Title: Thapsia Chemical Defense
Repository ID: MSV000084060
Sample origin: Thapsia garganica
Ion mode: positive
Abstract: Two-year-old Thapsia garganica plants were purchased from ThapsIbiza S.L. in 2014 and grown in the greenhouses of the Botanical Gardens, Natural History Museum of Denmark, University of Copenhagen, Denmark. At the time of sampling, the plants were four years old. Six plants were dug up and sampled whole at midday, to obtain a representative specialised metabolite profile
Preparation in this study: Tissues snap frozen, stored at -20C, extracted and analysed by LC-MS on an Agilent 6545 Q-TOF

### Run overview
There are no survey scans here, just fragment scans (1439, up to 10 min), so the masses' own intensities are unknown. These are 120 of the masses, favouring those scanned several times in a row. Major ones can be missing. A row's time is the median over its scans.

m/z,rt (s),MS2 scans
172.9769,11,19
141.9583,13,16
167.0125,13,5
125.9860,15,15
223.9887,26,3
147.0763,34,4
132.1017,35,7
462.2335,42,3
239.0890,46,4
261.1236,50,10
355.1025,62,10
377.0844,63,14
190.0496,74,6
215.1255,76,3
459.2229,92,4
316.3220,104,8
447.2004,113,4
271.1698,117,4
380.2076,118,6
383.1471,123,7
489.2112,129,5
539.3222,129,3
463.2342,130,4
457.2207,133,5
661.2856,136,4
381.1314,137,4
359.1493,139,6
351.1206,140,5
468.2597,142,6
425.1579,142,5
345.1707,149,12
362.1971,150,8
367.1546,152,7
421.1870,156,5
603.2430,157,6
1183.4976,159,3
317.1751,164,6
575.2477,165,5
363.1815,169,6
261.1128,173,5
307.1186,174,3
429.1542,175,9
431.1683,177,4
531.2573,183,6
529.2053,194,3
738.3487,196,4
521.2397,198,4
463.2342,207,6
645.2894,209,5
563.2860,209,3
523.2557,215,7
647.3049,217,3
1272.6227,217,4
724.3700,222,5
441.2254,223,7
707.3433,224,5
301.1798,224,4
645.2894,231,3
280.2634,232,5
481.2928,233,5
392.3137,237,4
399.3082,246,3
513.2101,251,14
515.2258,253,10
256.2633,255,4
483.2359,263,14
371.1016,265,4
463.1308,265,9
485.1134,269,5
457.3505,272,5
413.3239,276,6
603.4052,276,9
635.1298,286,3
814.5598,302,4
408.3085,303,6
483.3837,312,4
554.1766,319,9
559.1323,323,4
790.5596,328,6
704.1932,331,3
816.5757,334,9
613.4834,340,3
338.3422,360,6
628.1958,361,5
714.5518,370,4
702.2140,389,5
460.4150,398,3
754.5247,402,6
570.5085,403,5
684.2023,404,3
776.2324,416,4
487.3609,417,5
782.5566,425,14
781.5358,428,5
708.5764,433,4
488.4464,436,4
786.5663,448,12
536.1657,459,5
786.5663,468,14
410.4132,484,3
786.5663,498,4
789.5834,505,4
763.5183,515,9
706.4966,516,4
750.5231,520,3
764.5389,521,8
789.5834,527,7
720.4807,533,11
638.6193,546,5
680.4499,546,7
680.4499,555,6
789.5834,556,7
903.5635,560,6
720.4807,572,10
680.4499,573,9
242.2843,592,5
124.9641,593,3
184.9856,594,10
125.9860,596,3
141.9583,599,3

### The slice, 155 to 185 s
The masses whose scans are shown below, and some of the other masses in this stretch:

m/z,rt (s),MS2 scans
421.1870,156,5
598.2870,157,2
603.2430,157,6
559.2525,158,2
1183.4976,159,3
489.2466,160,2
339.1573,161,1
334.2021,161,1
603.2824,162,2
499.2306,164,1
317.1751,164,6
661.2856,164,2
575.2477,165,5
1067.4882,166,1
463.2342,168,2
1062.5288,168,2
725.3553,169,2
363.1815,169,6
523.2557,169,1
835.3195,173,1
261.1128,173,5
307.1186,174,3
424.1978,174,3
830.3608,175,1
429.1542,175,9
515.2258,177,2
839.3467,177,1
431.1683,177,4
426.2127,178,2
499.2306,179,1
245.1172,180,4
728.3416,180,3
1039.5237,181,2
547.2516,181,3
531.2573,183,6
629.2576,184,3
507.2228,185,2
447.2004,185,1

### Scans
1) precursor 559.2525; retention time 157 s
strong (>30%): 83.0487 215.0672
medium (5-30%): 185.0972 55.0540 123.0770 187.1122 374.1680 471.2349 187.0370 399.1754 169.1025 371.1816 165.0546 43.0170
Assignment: Low-mass fragments fit 55.0540 C4H7+, 43.0170 C2H3O+.

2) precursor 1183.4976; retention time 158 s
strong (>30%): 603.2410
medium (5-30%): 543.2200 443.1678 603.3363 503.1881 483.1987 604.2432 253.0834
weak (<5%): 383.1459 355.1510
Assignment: Ion formula C58H80NaO24+; adduct and structure open. This ion alone may not settle the call. Some main peaks are unassigned, so the spectrum may be mixed.

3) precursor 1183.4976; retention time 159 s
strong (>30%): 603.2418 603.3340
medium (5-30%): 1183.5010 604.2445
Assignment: Ion formula C58H80NaO24+; adduct and structure open. This ion alone may not settle the call. Some main peaks are unassigned, so the spectrum may be mixed.

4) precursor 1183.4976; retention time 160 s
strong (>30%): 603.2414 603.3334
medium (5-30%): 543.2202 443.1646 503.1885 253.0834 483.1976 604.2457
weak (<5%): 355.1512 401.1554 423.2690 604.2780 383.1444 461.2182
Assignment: Ion formula C58H80NaO24+; adduct and structure open. This ion alone may not settle the call. Some main peaks are unassigned, so the spectrum may be mixed.

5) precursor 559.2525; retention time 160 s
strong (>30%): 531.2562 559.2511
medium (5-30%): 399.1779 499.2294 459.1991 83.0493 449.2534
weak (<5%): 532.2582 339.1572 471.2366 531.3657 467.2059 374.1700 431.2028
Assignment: Losses from the precursor: CO to 531.2562, C2H4O2 to 499.2294. Low-mass fragments fit 83.0493 C5H7O+. Ranked ion formulas (unconfirmed): C28H40NaO10+ 0.13.

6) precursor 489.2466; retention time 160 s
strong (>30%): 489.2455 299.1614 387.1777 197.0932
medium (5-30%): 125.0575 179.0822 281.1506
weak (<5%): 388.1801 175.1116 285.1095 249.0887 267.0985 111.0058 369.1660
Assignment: Ranked ion formulas (unconfirmed): C25H38NaO8+ 0.11.

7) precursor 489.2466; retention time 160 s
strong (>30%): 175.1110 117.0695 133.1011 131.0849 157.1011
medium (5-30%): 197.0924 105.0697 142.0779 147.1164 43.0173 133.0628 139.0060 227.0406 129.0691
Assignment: Low-mass fragments fit 157.1011 C12H13+, 147.1164 C11H15+, 133.1011 C10H13+, 131.0849 C10H11+, 129.0691 C10H9+, 117.0695 C9H9+, 105.0697 C8H9+, 43.0173 C2H3O+. Ranked ion formulas (unconfirmed): C25H38NaO8+ 0.10.

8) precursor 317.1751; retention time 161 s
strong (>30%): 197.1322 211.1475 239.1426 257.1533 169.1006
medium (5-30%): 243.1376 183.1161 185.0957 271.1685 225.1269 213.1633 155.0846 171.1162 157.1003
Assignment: Ion formula C19H25O4+; adduct and structure open.
Peaks: 271.1685 = C18H23O2+ loss of CH2O2; 257.1533 = C17H21O2+ loss of C2H4O2; 243.1376 = C16H19O2+ loss of C3H6O2; 239.1426 = C17H19O+ loss of C2H6O3; 225.1269 = C16H17O+ loss of C3H8O3; 213.1633 = C16H21+; 211.1475 = C16H19+; 197.1322 = C15H17+; 185.0957 = C13H13O+; 183.1161 = C14H15+; 171.1162 = C13H15+; 169.1006 = C13H13+; 157.1003 = C12H13+; 155.0846 = C12H11+

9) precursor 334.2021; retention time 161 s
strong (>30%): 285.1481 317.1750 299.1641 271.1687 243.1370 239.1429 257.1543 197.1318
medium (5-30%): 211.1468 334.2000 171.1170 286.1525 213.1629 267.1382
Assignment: C19H28NO4+; most likely C19H24O4 as [M+NH4]+. No structure assigned.
Peaks: 334.2000 = C19H28NO4+ (precursor); 317.1750 = C19H25O4+ loss of NH3; 299.1641 = C19H23O3+ loss of H2O + NH3; 285.1481 = C18H21O3+; 271.1687 = C18H23O2+ loss of CH5NO2; 267.1382 = C18H19O2+; 257.1543 = C17H21O2+ loss of C2H7NO2; 243.1370 = C16H19O2+ loss of C3H9NO2; 239.1429 = C17H19O+; 213.1629 = C16H21+; 211.1468 = C16H19+; 197.1318 = C15H17+; 171.1170 = C13H15+
Ranked candidates for C19H24O4 [M+NH4]+: 0.24 C=CC1(C)C=C2C(CC(=O)OC)=CC3C(=O)OCC3(C)C2CC1; 0.09 Nagilactone f, CC(C)C1OC(=O)C=C2C1=CC1OC(=O)C3(C)CCCC2(C)C13; 0.67 none of these

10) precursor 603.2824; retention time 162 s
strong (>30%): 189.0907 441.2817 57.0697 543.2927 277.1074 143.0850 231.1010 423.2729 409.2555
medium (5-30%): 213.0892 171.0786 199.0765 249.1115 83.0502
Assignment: Low-mass fragments fit 143.0850 C11H11+, 57.0697 C4H9+.

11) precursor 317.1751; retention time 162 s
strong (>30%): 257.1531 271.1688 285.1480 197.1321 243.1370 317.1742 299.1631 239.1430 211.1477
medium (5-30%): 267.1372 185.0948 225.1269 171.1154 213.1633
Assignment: Elutes with scan 9, and the two masses fit one molecule, C19H24O4, as [M+NH4]+ there and [M+H]+ here. That would make the ion C19H25O4+.
Peaks: 317.1742 = C19H25O4+ (precursor); 299.1631 = C19H23O3+ loss of H2O; 285.1480 = C18H21O3+ loss of CH4O; 271.1688 = C18H23O2+ loss of CH2O2; 267.1372 = C18H19O2+; 257.1531 = C17H21O2+ loss of C2H4O2; 243.1370 = C16H19O2+ loss of C3H6O2; 239.1430 = C17H19O+ loss of C2H6O3; 225.1269 = C16H17O+ loss of C3H8O3; 213.1633 = C16H21+; 211.1477 = C16H19+; 197.1321 = C15H17+; 185.0948 = C13H13O+; 171.1154 = C13H15+

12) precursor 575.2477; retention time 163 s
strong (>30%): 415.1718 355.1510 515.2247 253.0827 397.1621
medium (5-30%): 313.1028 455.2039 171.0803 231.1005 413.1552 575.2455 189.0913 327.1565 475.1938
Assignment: Best ion formula, uncertain: C30H39O11+. This scan alone may not settle the call.
Peaks: 575.2455 = C30H39O11+ (precursor); 515.2247 = C28H35O9+ loss of C2H4O2; 475.1938 = C25H31O9+; 455.2039 = C26H31O7+; 415.1718 = C23H27O7+; 397.1621 = C23H25O6+; 327.1565 = C20H23O4+; 231.1005 = C14H15O3+; 189.0913 = C12H13O2+; 171.0803 = C12H11O+

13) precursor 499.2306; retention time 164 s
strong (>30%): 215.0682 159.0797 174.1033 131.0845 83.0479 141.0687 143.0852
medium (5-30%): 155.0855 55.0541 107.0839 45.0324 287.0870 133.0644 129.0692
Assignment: Low-mass fragments fit 155.0855 C12H11+, 143.0852 C11H11+, 141.0687 C11H9+, 131.0845 C10H11+, 129.0692 C10H9+, 55.0541 C4H7+.

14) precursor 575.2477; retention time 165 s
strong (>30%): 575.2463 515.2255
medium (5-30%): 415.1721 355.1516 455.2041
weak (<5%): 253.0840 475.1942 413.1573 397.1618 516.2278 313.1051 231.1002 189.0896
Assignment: Best ion formula, uncertain: C30H39O11+. This scan alone may not settle the call.
Peaks: 575.2463 = C30H39O11+ (precursor); 515.2255 = C28H35O9+ loss of C2H4O2; 475.1942 = C25H31O9+; 455.2041 = C26H31O7+; 415.1721 = C23H27O7+; 413.1573 = C23H25O7+; 397.1618 = C23H25O6+; 355.1516 = C21H23O5+; 313.1051 = C18H17O5+; 253.0840 = C16H13O3+

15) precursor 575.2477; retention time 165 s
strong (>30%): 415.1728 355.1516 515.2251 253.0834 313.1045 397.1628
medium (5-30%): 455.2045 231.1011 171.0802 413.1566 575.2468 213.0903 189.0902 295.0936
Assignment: Best ion formula, uncertain: C30H39O11+. This scan alone may not settle the call.
Peaks: 575.2468 = C30H39O11+ (precursor); 515.2251 = C28H35O9+ loss of C2H4O2; 455.2045 = C26H31O7+; 415.1728 = C23H27O7+; 413.1566 = C23H25O7+; 397.1628 = C23H25O6+; 355.1516 = C21H23O5+; 231.1011 = C14H15O3+; 213.0903 = C14H13O2+; 189.0902 = C12H13O2+; 171.0802 = C12H11O+

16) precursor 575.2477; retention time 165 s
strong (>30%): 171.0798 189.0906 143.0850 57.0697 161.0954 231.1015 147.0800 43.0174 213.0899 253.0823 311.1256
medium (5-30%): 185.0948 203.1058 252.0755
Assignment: Best ion formula, uncertain: C30H39O11+.
Peaks: 311.1256 = C19H19O4+; 231.1015 = C14H15O3+; 213.0899 = C14H13O2+; 203.1058 = C13H15O2+; 189.0906 = C12H13O2+; 185.0948 = C13H13O+; 171.0798 = C12H11O+; 161.0954 = C11H13O+; 147.0800 = C10H11O+; 143.0850 = C11H11+; 57.0697 = C4H9+; 43.0174 = C2H3O+

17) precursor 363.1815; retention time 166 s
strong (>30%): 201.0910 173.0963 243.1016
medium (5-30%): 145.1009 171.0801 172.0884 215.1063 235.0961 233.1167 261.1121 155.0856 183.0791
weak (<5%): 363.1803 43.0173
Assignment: C20H27O6+; most likely C20H26O6 as [M+H]+. No structure assigned.
Peaks: 363.1803 = C20H27O6+ (precursor); 261.1121 = C15H17O4+; 243.1016 = C15H15O3+; 235.0961 = C13H15O4+; 233.1167 = C14H17O3+; 215.1063 = C14H15O2+; 201.0910 = C13H13O2+; 183.0791 = C13H11O+; 173.0963 = C12H13O+; 172.0884 = C12H12O+•; 171.0801 = C12H11O+; 155.0856 = C12H11+; 145.1009 = C11H13+; 43.0173 = C2H3O+

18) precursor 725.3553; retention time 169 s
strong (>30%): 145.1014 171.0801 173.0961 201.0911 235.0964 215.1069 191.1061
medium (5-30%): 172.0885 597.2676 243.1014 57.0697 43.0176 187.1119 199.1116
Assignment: Low-mass fragments fit 145.1014 C11H13+, 57.0697 C4H9+, 43.0176 C2H3O+. Ranked ion formulas (unconfirmed): C40H53O12+ 0.18.

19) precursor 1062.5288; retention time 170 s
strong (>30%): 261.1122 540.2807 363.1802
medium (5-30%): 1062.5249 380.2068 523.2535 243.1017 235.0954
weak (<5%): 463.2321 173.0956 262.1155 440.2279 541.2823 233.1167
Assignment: C54H80NO20+; most likely C27H38O10 as [2M+NH4]+. No structure assigned. This ion alone may not settle the call.
Peaks: 1062.5249 = C54H80NO20+ (precursor); 463.2321 = C25H35O8+; 380.2068 = C20H30NO6+; 363.1802 = C20H27O6+; 261.1122 = C15H17O4+; 243.1017 = C15H15O3+; 235.0954 = C13H15O4+

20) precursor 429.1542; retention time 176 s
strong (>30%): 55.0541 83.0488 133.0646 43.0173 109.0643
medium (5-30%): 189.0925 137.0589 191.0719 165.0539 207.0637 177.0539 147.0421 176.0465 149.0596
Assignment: C21H26NaO8+; most likely C21H26O8 as [M+Na]+. No structure assigned. This scan alone may not settle the call.
Peaks: 207.0637 = C11H11O4+; 177.0539 = C10H9O3+; 176.0465 = C10H8O3+•; 165.0539 = C9H9O3+; 149.0596 = C9H9O2+; 147.0421 = C7H8NaO2+; 137.0589 = C8H9O2+; 133.0646 = C9H9O+; 109.0643 = C7H9O+; 83.0488 = C5H7O+; 55.0541 = C4H7+; 43.0173 = C2H3O+

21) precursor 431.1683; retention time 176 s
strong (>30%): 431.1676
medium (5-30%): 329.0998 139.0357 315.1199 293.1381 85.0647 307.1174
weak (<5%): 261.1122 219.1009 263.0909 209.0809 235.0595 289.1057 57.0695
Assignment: Best ion formula, uncertain: C21H28NaO8+. This ion alone may not settle the call.
Peaks: 431.1676 = C21H28NaO8+ (precursor); 315.1199 = C16H20NaO5+; 307.1174 = C16H19O6+; 293.1381 = C16H21O5+; 289.1057 = C16H17O5+; 263.0909 = C14H15O5+; 261.1122 = C15H17O4+; 235.0595 = C12H11O5+; 219.1009 = C13H15O3+; 209.0809 = C11H13O4+; 139.0357 = C5H8NaO3+; 85.0647 = C5H9O+; 57.0695 = C4H9+

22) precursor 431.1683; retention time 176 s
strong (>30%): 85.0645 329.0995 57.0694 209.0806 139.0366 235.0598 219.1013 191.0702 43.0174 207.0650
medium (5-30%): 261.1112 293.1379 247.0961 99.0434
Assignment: Reads as calcium adduct ion (CaC14H33NO11+).

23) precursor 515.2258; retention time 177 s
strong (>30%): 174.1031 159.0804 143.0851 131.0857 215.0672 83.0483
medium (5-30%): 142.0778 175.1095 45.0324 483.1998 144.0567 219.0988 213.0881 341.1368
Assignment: Losses from the precursor: CH4O to 483.1998. Low-mass fragments fit 143.0851 C11H11+, 131.0857 C10H11+.

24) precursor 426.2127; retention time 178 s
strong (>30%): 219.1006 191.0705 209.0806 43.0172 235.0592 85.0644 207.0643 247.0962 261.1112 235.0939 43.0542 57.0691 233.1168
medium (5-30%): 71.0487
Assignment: Best ion formula, uncertain: C21H32NO8+.
Peaks: 261.1112 = C15H17O4+; 247.0962 = C14H15O4+; 235.0592 = C12H11O5+; 233.1168 = C14H17O3+; 219.1006 = C13H15O3+; 209.0806 = C11H13O4+; 207.0643 = C11H11O4+; 191.0705 = C11H11O3+; 85.0644 = C5H9O+; 71.0487 = C4H7O+; 57.0691 = C4H9+; 43.0542 = C3H7+; 43.0172 = C2H3O+

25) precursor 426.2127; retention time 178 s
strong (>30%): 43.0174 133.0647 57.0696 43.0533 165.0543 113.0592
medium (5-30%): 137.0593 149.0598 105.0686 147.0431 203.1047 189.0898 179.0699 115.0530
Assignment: Ranked ion formulas (unconfirmed): C21H32NO8+ 0.76. The first would be C21H28O8 as [M+NH4]+. Under C21H32NO8+: assigned ions: 189.0898 C12H13O2+, 179.0699 C10H11O3+, 165.0543 C9H9O3+, 149.0598 C9H9O2+, 147.0431 C9H7O2+, 137.0593 C8H9O2+, 133.0647 C9H9O+, 115.0530 C9H7+, 113.0592 C6H9O2+, 57.0696 C4H9+, 43.0533 C3H7+, 43.0174 C2H3O+.

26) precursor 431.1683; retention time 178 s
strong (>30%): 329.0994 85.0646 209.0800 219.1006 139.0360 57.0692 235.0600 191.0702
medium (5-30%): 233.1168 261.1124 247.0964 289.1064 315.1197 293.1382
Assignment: Reads as calcium adduct ion (CaC14H33NO11+).

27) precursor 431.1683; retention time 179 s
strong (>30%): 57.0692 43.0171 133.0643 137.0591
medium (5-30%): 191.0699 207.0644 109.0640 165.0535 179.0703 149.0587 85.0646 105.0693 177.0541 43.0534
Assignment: Best ion formula, uncertain: C21H28NaO8+.
Peaks: 207.0644 = C11H11O4+; 191.0699 = C11H11O3+; 179.0703 = C10H11O3+; 177.0541 = C10H9O3+; 165.0535 = C9H9O3+; 149.0587 = C9H9O2+; 137.0591 = C8H9O2+; 133.0643 = C9H9O+; 109.0640 = C7H9O+; 105.0693 = C8H9+; 85.0646 = C5H9O+; 57.0692 = C4H9+; 43.0534 = C3H7+; 43.0171 = C2H3O+

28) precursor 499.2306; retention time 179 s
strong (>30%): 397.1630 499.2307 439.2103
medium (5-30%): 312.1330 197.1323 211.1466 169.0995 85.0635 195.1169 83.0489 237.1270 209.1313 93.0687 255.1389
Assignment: Best ion formula, uncertain: C26H36NaO8+.
Peaks: 499.2307 = C26H36NaO8+ (precursor); 312.1330 = C17H21NaO4+•; 237.1270 = C17H17O+; 211.1466 = C16H19+; 209.1313 = C16H17+; 197.1323 = C15H17+; 195.1169 = C15H15+; 93.0687 = C7H9+; 83.0489 = C5H7O+

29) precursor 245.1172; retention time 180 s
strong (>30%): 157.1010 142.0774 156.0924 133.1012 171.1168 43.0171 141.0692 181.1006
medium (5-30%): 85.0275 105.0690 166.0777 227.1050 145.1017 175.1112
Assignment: Ion formula C15H17O3+; adduct and structure open.
Peaks: 227.1050 = C15H15O2+ loss of H2O; 181.1006 = C14H13+ loss of CH2O2 + H2O; 175.1112 = C12H15O+ loss of C3H2O2; 171.1168 = C13H15+ loss of C2H2O3; 166.0777 = C13H10+•; 157.1010 = C12H13+ loss of C3H4O3; 156.0924 = C12H12+•; 145.1017 = C11H13+; 142.0774 = C11H10+•; 141.0692 = C11H9+; 133.1012 = C10H13+; 105.0690 = C8H9+; 85.0275 = C4H5O2+; 43.0171 = C2H3O+

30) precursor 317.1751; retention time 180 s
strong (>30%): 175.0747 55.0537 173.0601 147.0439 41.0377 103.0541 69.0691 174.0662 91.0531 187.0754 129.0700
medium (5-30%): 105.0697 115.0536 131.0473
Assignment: This mass peaks at the same time as that of scan 9, and together they fit one molecule, C19H24O4, as [M+NH4]+ there and [M+H]+ here. The ion is then C19H25O4+.
Peaks: 187.0754 = C12H11O2+; 175.0747 = C11H11O2+; 173.0601 = C11H9O2+; 147.0439 = C9H7O2+; 129.0700 = C10H9+; 115.0536 = C9H7+; 105.0697 = C8H9+; 103.0541 = C8H7+; 91.0531 = C7H7+; 69.0691 = C5H9+; 55.0537 = C4H7+; 41.0377 = C3H5+

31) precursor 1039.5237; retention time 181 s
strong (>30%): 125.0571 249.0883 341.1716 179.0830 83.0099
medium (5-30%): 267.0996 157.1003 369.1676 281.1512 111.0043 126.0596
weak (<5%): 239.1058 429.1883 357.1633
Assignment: Best ion formula, uncertain: C54H80NaO18+.
Peaks: 341.1716 = C19H26NaO4+; 281.1512 = C17H22NaO2+; 249.0883 = C15H14NaO2+; 239.1058 = C16H15O2+; 157.1003 = C12H13+; 125.0571 = C5H10NaO2+; 111.0043 = C3H4NaO3+; 83.0099 = C2H4NaO2+

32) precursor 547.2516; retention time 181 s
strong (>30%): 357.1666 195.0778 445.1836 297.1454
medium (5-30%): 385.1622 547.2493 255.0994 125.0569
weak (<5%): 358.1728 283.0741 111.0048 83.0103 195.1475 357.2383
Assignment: Best ion formula, uncertain: C27H40NaO10+. This scan alone may not settle the call.
Peaks: 547.2493 = C27H40NaO10+ (precursor); 385.1622 = C20H26NaO6+; 357.1666 = C19H26NaO5+; 297.1454 = C17H22NaO3+; 255.0994 = C14H16NaO3+; 195.0778 = C12H12NaO+; 125.0569 = C5H10NaO2+

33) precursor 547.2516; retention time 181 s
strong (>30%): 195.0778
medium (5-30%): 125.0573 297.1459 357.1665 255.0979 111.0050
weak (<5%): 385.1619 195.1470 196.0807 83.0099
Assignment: Best ion formula, uncertain: C27H40NaO10+. This scan alone may not settle the call.
Peaks: 385.1619 = C20H26NaO6+; 357.1665 = C19H26NaO5+; 297.1459 = C17H22NaO3+; 255.0979 = C14H16NaO3+; 195.0778 = C12H12NaO+; 125.0573 = C5H10NaO2+; 111.0050 = C3H4NaO3+

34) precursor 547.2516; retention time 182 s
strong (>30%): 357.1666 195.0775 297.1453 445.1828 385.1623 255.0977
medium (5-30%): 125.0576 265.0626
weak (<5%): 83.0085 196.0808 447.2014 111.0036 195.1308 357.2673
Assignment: Best ion formula, uncertain: C27H40NaO10+. This scan alone may not settle the call.
Peaks: 385.1623 = C20H26NaO6+; 357.1666 = C19H26NaO5+; 297.1453 = C17H22NaO3+; 255.0977 = C14H16NaO3+; 195.0775 = C12H12NaO+; 125.0576 = C5H10NaO2+

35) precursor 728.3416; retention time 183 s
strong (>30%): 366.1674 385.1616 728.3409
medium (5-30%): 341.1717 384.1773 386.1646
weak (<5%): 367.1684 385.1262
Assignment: Ranked ion formulas (unconfirmed): C35H55NO13P+ 0.10.

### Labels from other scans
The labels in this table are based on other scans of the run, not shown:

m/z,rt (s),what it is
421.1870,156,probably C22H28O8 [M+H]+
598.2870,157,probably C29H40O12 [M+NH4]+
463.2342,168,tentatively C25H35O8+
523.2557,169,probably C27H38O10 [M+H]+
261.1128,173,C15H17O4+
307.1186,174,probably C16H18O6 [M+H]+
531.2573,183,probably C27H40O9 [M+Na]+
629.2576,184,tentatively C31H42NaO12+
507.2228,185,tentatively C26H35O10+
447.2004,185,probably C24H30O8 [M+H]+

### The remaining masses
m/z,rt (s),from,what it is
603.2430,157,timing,probably [M+Na]+ of the molecule that gives 598.2870 (C29H40O12)
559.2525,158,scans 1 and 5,unknown
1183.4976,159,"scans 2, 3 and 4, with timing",probably [2M+Na]+ of the molecule that gives 598.2870 (C29H40O12)
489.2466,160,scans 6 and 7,unknown
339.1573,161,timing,probably [M+Na]+ of the molecule that gives 317.1751 (C19H24O4)
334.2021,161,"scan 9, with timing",probably [M+NH4]+ of the molecule that gives 317.1751 (C19H24O4)
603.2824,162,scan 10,unknown
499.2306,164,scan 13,unknown
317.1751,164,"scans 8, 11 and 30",probably C19H24O4 [M+H]+
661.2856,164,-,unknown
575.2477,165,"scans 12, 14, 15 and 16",tentatively C30H39O11+
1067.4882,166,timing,probably [2M+Na]+ of the molecule that gives 523.2557 (C27H38O10)
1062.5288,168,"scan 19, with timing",probably [2M+NH4]+ of the molecule that gives 523.2557 (C27H38O10)
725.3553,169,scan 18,unknown
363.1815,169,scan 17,probably C20H26O6 [M+H]+
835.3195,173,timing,probably [2M+Na]+ of the molecule that gives 429.1542 (C21H26O8)
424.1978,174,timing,probably [M+NH4]+ of the molecule that gives 429.1542 (C21H26O8)
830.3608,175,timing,probably [2M+NH4]+ of the molecule that gives 429.1542 (C21H26O8)
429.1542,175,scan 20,probably C21H26O8 [M+Na]+
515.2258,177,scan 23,unknown
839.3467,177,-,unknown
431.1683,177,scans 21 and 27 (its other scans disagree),tentatively C21H28NaO8+
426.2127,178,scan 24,tentatively C21H32NO8+
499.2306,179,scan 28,tentatively C26H36NaO8+
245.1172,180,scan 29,C15H17O3+
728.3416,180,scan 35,unknown
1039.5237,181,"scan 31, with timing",probably [2M+Na]+ of the molecule that gives 531.2573 (C27H40O9)
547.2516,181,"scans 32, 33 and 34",tentatively C27H40NaO10+

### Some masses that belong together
- At 157 s, 3 masses probably come from one molecule, C29H40O12: 598.2870 [M+NH4]+, 603.2430 [M+Na]+ and 1183.4976 [2M+Na]+.
- At 164 s, 3 masses probably come from one molecule, C19H24O4: 317.1751 [M+H]+, 339.1573 [M+Na]+ and 334.2021 [M+NH4]+.
- At 169 s, 3 masses probably come from one molecule, C27H38O10: 523.2557 [M+H]+, 1067.4882 [2M+Na]+ and 1062.5288 [2M+NH4]+.
- At 175 s, 4 masses probably come from one molecule, C21H26O8: 429.1542 [M+Na]+, 424.1978 [M+NH4]+, 835.3195 [2M+Na]+ and 830.3608 [2M+NH4]+.
- At 183 s, 2 masses probably come from one molecule, C27H40O9: 531.2573 [M+Na]+ and 1039.5237 [2M+Na]+.